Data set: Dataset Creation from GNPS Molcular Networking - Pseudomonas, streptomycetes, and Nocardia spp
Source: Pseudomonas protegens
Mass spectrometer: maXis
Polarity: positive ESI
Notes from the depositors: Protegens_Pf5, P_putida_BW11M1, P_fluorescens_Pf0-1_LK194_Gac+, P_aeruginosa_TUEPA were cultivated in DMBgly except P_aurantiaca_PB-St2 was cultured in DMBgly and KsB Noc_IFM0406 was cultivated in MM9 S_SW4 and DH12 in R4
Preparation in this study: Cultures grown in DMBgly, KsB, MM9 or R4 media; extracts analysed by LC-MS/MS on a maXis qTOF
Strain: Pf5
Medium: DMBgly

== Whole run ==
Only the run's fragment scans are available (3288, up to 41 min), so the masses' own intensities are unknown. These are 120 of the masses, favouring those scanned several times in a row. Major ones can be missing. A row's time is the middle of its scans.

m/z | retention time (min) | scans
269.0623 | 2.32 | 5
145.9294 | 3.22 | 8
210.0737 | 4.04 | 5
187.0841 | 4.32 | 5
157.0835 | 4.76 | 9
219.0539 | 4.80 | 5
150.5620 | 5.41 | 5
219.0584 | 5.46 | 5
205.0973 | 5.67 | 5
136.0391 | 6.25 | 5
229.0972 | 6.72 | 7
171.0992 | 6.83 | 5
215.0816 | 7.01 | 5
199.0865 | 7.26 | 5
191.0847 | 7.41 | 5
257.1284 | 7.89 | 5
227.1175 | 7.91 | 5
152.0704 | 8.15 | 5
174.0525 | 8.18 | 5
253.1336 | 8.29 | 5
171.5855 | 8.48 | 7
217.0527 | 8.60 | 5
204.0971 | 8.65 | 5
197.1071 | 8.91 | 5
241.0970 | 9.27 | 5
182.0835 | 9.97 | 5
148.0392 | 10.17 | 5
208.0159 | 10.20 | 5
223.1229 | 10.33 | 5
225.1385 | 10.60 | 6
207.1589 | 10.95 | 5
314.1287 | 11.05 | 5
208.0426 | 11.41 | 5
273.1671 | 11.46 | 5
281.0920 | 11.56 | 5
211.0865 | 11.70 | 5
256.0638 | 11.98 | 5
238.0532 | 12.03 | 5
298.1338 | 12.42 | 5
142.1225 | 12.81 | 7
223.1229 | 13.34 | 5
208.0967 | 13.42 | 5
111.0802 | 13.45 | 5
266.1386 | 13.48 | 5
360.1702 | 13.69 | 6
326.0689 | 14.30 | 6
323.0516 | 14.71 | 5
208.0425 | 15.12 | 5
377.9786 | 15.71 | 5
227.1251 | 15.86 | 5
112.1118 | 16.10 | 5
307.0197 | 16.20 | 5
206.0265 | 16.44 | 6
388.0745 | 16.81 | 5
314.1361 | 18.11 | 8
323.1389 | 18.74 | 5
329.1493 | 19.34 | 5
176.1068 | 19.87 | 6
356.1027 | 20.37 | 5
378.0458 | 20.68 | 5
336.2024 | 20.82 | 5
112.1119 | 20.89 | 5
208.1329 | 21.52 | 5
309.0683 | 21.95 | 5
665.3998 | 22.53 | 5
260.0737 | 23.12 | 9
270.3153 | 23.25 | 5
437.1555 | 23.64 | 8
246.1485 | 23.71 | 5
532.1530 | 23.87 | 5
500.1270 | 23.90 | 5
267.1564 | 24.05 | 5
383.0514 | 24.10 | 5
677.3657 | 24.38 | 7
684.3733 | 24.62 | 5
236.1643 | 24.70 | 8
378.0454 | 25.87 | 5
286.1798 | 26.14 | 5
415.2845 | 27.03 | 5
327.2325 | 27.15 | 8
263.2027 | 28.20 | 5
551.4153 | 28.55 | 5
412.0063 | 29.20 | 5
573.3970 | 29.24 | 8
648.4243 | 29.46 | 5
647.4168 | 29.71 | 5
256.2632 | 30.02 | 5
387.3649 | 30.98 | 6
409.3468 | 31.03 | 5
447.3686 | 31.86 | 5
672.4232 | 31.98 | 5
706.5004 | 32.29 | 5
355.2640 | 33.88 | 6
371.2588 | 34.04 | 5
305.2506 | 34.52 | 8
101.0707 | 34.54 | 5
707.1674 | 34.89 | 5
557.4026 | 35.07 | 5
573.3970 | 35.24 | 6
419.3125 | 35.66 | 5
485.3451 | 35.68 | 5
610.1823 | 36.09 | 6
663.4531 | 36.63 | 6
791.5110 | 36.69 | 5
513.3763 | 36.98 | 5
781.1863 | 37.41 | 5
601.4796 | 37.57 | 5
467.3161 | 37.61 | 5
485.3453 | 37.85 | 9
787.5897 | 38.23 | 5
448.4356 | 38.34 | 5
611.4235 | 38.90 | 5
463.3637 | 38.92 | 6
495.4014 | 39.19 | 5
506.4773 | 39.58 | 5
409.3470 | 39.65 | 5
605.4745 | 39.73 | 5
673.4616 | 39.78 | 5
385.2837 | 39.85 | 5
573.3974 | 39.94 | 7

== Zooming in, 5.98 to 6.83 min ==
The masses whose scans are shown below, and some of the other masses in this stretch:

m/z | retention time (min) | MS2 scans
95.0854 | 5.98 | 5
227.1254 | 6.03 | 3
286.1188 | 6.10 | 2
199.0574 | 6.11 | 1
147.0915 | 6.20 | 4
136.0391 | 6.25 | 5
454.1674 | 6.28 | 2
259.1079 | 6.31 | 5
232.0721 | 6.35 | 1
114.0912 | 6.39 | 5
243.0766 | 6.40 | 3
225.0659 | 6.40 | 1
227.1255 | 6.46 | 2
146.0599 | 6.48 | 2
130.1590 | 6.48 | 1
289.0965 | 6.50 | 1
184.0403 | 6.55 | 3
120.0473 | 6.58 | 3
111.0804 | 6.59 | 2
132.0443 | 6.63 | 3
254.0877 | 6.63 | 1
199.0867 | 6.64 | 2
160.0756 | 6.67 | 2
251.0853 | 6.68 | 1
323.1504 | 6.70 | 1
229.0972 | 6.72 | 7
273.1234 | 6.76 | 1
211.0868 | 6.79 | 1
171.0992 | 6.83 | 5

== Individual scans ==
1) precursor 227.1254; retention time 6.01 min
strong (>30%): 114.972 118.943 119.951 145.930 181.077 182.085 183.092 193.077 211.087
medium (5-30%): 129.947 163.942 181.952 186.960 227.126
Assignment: No confident formula. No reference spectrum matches.

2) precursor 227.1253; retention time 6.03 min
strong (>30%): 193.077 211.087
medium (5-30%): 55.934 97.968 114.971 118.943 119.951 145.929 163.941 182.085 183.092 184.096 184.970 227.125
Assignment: No confident formula. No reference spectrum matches.

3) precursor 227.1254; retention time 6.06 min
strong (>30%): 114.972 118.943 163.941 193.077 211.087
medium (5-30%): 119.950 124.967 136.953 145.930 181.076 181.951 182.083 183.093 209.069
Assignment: No confident formula. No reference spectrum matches.

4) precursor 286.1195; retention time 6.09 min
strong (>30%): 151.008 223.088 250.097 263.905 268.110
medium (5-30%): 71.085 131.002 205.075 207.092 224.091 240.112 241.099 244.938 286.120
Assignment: [M+H]+ of C13H20NO4P, probably CC(N)(CCP(=O)(O)CCc1ccccc1)C(=O)O.

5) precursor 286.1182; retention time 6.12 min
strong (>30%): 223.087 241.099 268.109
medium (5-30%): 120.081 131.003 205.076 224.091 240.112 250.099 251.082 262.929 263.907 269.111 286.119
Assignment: Ion C15H16N3O3+, likely [M+H]+ of C15H15N3O3; structure open.
Peak formulas, by exact mass:
  286.119: C15H16N3O3+ precursor
  268.109: C15H14N3O2+
  251.082: C15H11N2O2+
  223.087: C14H11N2O+
  205.076: C14H9N2+
  120.081: C8H10N+

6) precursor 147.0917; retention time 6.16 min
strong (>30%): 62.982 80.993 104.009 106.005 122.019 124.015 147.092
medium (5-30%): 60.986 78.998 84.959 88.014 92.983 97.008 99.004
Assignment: Ion formula C9H11N2+; adduct and structure open. This scan alone may not settle the call. Much of the strong signal is not assigned to this ion.

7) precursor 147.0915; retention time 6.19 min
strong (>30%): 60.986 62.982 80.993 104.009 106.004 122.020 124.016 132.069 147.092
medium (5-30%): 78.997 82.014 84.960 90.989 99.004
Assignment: Ion formula C9H11N2+; adduct and structure open. This scan alone may not settle the call. Much of the strong signal is not assigned to this ion.

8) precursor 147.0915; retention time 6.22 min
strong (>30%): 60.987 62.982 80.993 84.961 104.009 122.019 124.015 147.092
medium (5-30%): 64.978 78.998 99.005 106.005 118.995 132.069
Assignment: Ion formula C9H11N2+; adduct and structure open. This scan alone may not settle the call. Much of the strong signal is not assigned to this ion.

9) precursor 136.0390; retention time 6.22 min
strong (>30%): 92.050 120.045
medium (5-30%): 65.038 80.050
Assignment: Ion formula C7H6NO2+; adduct and structure open.
Peak formulas, by exact mass:
  92.050: C6H6N+
  80.050: C5H6N+
  65.038: C5H5+

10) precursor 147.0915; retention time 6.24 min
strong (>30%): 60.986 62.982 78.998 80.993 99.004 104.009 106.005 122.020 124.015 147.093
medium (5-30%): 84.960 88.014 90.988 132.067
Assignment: Ion formula C9H11N2+; adduct and structure open. This scan alone may not settle the call. Much of the strong signal is not assigned to this ion.

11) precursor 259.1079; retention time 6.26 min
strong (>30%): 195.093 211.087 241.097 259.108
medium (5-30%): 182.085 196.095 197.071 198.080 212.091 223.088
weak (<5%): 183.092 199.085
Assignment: Ion C14H15N2O3+, likely [M+H]+ of C14H14N2O3; structure open.
Peak formulas, by exact mass:
  259.108: C14H15N2O3+ precursor
  241.097: C14H13N2O2+
  223.088: C14H11N2O+
  211.087: C13H11N2O+
  198.080: C12H10N2O+•
  197.071: C12H9N2O+
  195.093: C13H11N2+
  183.092: C12H11N2+
  182.085: C12H10N2+•
Ranked candidates for C14H14N2O3 [M+H]+:
  OCC(O)C(O)c1nccc2c1[nH]c1ccccc12 (in silico): 0.12
  Pyridindolol, OCc1cc2c([nH]c3ccccc32)c(C(O)CO)n1: 0.07
  OCc1cnc(C(O)CO)c2[nH]c3ccccc3c12 (in silico): 0.04
  other: 0.77

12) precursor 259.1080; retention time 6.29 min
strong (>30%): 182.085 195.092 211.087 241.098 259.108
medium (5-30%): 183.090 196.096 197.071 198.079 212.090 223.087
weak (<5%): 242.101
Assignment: Ion C14H15N2O3+, likely [M+H]+ of C14H14N2O3; structure open.
Peak formulas, by exact mass:
  259.108: C14H15N2O3+ precursor
  241.098: C14H13N2O2+
  223.087: C14H11N2O+
  211.087: C13H11N2O+
  198.079: C12H10N2O+•
  197.071: C12H9N2O+
  195.092: C13H11N2+
  182.085: C12H10N2+•
Ranked candidates for C14H14N2O3 [M+H]+:
  OCC(O)C(O)c1nccc2c1[nH]c1ccccc12 (in silico): 0.12
  Pyridindolol, OCc1cc2c([nH]c3ccccc32)c(C(O)CO)n1: 0.07
  OCc1cnc(C(O)CO)c2[nH]c3ccccc3c12 (in silico): 0.04
  other: 0.77

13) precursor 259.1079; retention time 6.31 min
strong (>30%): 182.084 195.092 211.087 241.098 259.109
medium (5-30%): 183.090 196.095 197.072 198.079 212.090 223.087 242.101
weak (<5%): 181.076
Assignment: Ion C14H15N2O3+, likely [M+H]+ of C14H14N2O3; structure open.
Peak formulas, by exact mass:
  259.109: C14H15N2O3+ precursor
  241.098: C14H13N2O2+
  223.087: C14H11N2O+
  211.087: C13H11N2O+
  198.079: C12H10N2O+•
  197.072: C12H9N2O+
  195.092: C13H11N2+
  182.084: C12H10N2+•
  181.076: C12H9N2+
Ranked candidates for C14H14N2O3 [M+H]+:
  OCC(O)C(O)c1nccc2c1[nH]c1ccccc12 (in silico): 0.12
  Pyridindolol, OCc1cc2c([nH]c3ccccc32)c(C(O)CO)n1: 0.07
  OCc1cnc(C(O)CO)c2[nH]c3ccccc3c12 (in silico): 0.04
  other: 0.77

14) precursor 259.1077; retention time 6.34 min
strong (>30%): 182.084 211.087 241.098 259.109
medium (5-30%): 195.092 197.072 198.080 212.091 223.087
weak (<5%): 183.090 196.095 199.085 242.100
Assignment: Ion formula C14H15N2O3+; adduct and structure open.
Peak formulas, by exact mass:
  259.109: C14H15N2O3+ precursor
  241.098: C14H13N2O2+
  223.087: C14H11N2O+
  211.087: C13H11N2O+
  198.080: C12H10N2O+•
  197.072: C12H9N2O+
  195.092: C13H11N2+
  182.084: C12H10N2+•

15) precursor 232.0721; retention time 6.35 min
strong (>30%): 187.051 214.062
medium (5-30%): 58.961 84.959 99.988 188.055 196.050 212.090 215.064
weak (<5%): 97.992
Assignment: Losses from the precursor: H2O to 214.062, CH3NO to 187.051. Formula candidates: C11H10N3O3+, score 0.42. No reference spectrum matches.

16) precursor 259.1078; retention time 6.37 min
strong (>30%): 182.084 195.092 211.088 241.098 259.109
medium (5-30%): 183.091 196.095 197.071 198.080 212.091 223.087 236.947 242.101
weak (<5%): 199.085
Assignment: Ion C14H15N2O3+, likely [M+H]+ of C14H14N2O3; structure open.
Peak formulas, by exact mass:
  259.109: C14H15N2O3+ precursor
  241.098: C14H13N2O2+
  223.087: C14H11N2O+
  211.088: C13H11N2O+
  198.080: C12H10N2O+•
  197.071: C12H9N2O+
  195.092: C13H11N2+
  182.084: C12H10N2+•
Ranked candidates for C14H14N2O3 [M+H]+:
  OCC(O)C(O)c1nccc2c1[nH]c1ccccc12 (in silico): 0.12
  Pyridindolol, OCc1cc2c([nH]c3ccccc32)c(C(O)CO)n1: 0.07
  OCc1cnc(C(O)CO)c2[nH]c3ccccc3c12 (in silico): 0.04
  other: 0.77

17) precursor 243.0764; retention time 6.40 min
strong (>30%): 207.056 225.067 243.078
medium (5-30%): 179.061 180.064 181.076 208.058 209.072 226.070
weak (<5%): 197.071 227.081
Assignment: Ion C13H11N2O3+, likely [M+H]+ of C13H10N2O3; structure open.
Peak formulas, by exact mass:
  243.078: C13H11N2O3+ precursor
  225.067: C13H9N2O2+
  207.056: C13H7N2O+
  197.071: C12H9N2O+
  181.076: C12H9N2+
  179.061: C12H7N2+
Ranked candidates for C13H10N2O3 [M+H]+:
  O=C(O)c1cccc2c1Nc1cccc(O)c1N2 (in silico): 0.08
  1-(hydroxymethyl)-9H-pyrido[3,4-b]indole-3-carboxylic acid, O=C(O)c1cc2c([nH]c3ccccc32)c(CO)n1: 0.05
  other: 0.87

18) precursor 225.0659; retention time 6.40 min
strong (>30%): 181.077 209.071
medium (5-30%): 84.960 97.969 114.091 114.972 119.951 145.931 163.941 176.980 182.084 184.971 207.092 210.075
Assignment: Best ion formula, uncertain: C13H9N2O2+. Another ion of the same compound would help confirm this. Much of the strong signal is not assigned to this ion.

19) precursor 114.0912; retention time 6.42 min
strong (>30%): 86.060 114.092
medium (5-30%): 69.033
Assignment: [M+H]+ of C6H11NO, probably Caprolactam, OC1=NCCCCC1.
Peak formulas, by exact mass:
  114.092: C6H12NO+ precursor
  86.060: C4H8NO+
  69.033: C4H5O+
Ranked candidates for C6H11NO [M+H]+:
  Caprolactam, OC1=NCCCCC1: 0.79
  other: 0.21

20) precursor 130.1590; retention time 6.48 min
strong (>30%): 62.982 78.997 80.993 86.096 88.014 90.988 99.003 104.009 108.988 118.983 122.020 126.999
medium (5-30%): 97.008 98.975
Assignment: Ion formula C8H20N+; adduct and structure open. This scan alone may not settle the call. Much of the strong signal is not assigned to this ion.

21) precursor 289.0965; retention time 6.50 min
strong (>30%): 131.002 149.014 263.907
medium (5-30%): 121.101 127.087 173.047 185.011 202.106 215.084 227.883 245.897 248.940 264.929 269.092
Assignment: Losses from the precursor: HF to 269.092. Low-mass fragments fit 127.087 C6H11N2O+, 121.101 C9H13+. No confident formula. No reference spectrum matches.

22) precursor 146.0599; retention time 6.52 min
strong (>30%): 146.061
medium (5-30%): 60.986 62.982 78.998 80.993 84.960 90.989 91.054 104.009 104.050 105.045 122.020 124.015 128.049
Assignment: Best ion formula, uncertain: C9H8NO+.

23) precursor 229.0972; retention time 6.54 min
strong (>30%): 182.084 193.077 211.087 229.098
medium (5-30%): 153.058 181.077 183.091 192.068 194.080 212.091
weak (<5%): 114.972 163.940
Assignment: Ion formula C13H13N2O2+; adduct and structure open.
Peak formulas, by exact mass:
  229.098: C13H13N2O2+ precursor
  211.087: C13H11N2O+
  193.077: C13H9N2+
  183.091: C12H11N2+
  182.084: C12H10N2+•
  181.077: C12H9N2+

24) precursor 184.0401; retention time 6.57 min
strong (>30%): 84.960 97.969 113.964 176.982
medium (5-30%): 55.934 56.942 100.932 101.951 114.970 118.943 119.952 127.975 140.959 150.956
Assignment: Reads as inorganic or metal-containing ion.

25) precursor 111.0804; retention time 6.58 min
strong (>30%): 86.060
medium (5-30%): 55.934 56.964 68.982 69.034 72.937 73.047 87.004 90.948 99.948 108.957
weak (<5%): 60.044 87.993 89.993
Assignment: Ion formula C7H11O+; adduct and structure open. This scan alone may not settle the call. Much of the strong signal is not assigned to this ion.

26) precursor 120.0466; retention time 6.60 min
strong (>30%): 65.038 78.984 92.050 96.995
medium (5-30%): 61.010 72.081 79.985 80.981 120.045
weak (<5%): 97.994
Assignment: Ion C7H6NO+, likely [M+H]+ of C7H5NO; structure open. Much of the strong signal is not assigned to this ion.

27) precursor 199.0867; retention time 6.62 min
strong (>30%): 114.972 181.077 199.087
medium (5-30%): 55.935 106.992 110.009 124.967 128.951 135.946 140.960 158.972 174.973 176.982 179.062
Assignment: Best ion formula, uncertain: C12H11N2O+. This spectrum alone may not be enough to confirm it.

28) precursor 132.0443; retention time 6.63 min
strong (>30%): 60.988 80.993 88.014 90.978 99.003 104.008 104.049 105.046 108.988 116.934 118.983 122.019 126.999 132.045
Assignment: Best ion formula, uncertain: C8H6NO+. Much of the strong signal is not assigned to this ion.

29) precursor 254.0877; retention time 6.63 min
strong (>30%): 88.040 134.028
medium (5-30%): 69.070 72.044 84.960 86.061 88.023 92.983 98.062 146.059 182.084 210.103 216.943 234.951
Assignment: Low-mass fragments fit 88.040 C3H6NO2+, 86.061 C4H8NO+, 72.044 C3H6NO+. No confident formula. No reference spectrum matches.

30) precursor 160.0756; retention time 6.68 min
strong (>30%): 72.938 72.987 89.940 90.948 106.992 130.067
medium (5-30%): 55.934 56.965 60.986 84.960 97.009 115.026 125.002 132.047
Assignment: Ion formula C10H10NO+; adduct and structure open. This scan alone may not settle the call. Much of the strong signal is not assigned to this ion.

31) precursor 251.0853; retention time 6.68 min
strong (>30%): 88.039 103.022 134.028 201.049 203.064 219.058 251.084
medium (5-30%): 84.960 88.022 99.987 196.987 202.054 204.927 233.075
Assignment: Losses from the precursor: H2O to 233.075. Low-mass fragments fit 88.039 C3H6NO2+. No confident formula. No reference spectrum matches.

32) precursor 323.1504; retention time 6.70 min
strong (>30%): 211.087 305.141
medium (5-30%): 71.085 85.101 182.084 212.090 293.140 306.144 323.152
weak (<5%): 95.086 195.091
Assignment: Losses from the precursor: H2O to 305.141, CH2O to 293.140. Low-mass fragments fit 85.101 C6H13+, 71.085 C5H11+. Formula candidates: C18H19N4O2+, score 0.22. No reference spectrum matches.

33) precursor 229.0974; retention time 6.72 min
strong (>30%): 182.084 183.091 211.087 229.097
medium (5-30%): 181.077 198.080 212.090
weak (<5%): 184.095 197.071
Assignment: Ion C13H13N2O2+, likely [M+H]+ of C13H12N2O2; structure open.
Peak formulas, by exact mass:
  229.097: C13H13N2O2+ precursor
  211.087: C13H11N2O+
  198.080: C12H10N2O+•
  197.071: C12H9N2O+
  183.091: C12H11N2+
  182.084: C12H10N2+•
  181.077: C12H9N2+
Ranked candidates for C13H12N2O2 [M+H]+:
  1-(9H-pyrido[3,4-b]indol-1-yl)ethane-1,2-diol, OCC(O)c1nccc2c1[nH]c1ccccc12: 0.48
  [1-(hydroxymethyl)-9H-pyrido[3,4-b]indol-3-yl]methanol, OCc1cc2c([nH]c3ccccc32)c(CO)n1: 0.06
  [6-(hydroxymethyl)-1H-benzo[f]benzimidazol-7-yl]methanol, OCc1cc2cc3nc[nH]c3cc2cc1CO: 0.05
  other: 0.41

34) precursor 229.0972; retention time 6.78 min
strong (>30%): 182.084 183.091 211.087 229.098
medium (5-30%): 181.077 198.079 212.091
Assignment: Ion C13H13N2O2+, likely [M+H]+ of C13H12N2O2; structure open.
Peak formulas, by exact mass:
  229.098: C13H13N2O2+ precursor
  211.087: C13H11N2O+
  183.091: C12H11N2+
  182.084: C12H10N2+•
  181.077: C12H9N2+
Ranked candidates for C13H12N2O2 [M+H]+:
  1-(9H-pyrido[3,4-b]indol-1-yl)ethane-1,2-diol, OCC(O)c1nccc2c1[nH]c1ccccc12: 0.48
  [1-(hydroxymethyl)-9H-pyrido[3,4-b]indol-3-yl]methanol, OCc1cc2c([nH]c3ccccc32)c(CO)n1: 0.06
  [6-(hydroxymethyl)-1H-benzo[f]benzimidazol-7-yl]methanol, OCc1cc2cc3nc[nH]c3cc2cc1CO: 0.05
  other: 0.41

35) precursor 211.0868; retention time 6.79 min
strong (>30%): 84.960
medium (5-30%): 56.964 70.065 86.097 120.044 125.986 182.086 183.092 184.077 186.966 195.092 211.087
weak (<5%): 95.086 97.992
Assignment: Best ion formula, uncertain: C13H11N2O+. This scan alone may not settle the call. Much of the strong signal is not assigned to this ion.

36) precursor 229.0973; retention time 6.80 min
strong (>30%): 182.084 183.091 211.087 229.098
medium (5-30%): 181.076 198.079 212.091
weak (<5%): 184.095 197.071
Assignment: Ion C13H13N2O2+, likely [M+H]+ of C13H12N2O2; structure open.
Peak formulas, by exact mass:
  229.098: C13H13N2O2+ precursor
  211.087: C13H11N2O+
  198.079: C12H10N2O+•
  197.071: C12H9N2O+
  183.091: C12H11N2+
  182.084: C12H10N2+•
  181.076: C12H9N2+
Ranked candidates for C13H12N2O2 [M+H]+:
  1-(9H-pyrido[3,4-b]indol-1-yl)ethane-1,2-diol, OCC(O)c1nccc2c1[nH]c1ccccc12: 0.48
  [1-(hydroxymethyl)-9H-pyrido[3,4-b]indol-3-yl]methanol, OCc1cc2c([nH]c3ccccc32)c(CO)n1: 0.06
  [6-(hydroxymethyl)-1H-benzo[f]benzimidazol-7-yl]methanol, OCc1cc2cc3nc[nH]c3cc2cc1CO: 0.05
  other: 0.41

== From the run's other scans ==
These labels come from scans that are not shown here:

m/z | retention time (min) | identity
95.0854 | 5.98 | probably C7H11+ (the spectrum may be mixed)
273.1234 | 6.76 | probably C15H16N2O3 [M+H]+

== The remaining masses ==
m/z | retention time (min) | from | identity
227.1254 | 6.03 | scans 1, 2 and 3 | unassigned
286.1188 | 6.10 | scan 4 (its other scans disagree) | likely CC(N)(CCP(=O)(O)CCc1ccccc1)C(=O)O, C13H20NO4P [M+H]+
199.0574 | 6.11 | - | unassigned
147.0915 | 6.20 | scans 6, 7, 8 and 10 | probably C9H11N2+ (the spectrum may be mixed)
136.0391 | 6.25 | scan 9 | C7H6NO2+
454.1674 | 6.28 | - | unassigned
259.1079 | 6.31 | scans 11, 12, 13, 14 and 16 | probably C14H14N2O3 [M+H]+
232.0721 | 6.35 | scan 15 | unassigned
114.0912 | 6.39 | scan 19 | likely Caprolactam, C6H11NO [M+H]+, usually a lab contaminant
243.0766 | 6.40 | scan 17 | probably C13H10N2O3 [M+H]+
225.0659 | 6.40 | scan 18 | tentatively C13H9N2O2+ (the spectrum may be mixed)
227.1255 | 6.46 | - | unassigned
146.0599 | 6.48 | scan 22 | tentatively C9H8NO+
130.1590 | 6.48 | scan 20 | probably C8H20N+ (the spectrum may be mixed)
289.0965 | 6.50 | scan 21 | unassigned
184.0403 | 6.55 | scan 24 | probably an inorganic or metal-containing ion
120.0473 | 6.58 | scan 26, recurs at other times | probably C7H5NO [M+H]+ (the spectrum may be mixed) (perhaps background, or a peak's tail)
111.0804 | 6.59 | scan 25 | probably C7H11O+ (the spectrum may be mixed)
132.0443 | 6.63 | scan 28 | tentatively C8H6NO+ (the spectrum may be mixed)
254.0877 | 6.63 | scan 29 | unassigned
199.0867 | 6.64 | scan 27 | tentatively C12H11N2O+
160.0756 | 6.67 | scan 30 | probably C10H10NO+ (the spectrum may be mixed)
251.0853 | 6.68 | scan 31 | unassigned
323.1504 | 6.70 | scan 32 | unassigned
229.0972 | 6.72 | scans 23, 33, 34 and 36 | probably C13H12N2O2 [M+H]+
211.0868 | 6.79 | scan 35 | tentatively C13H11N2O+ (the spectrum may be mixed)
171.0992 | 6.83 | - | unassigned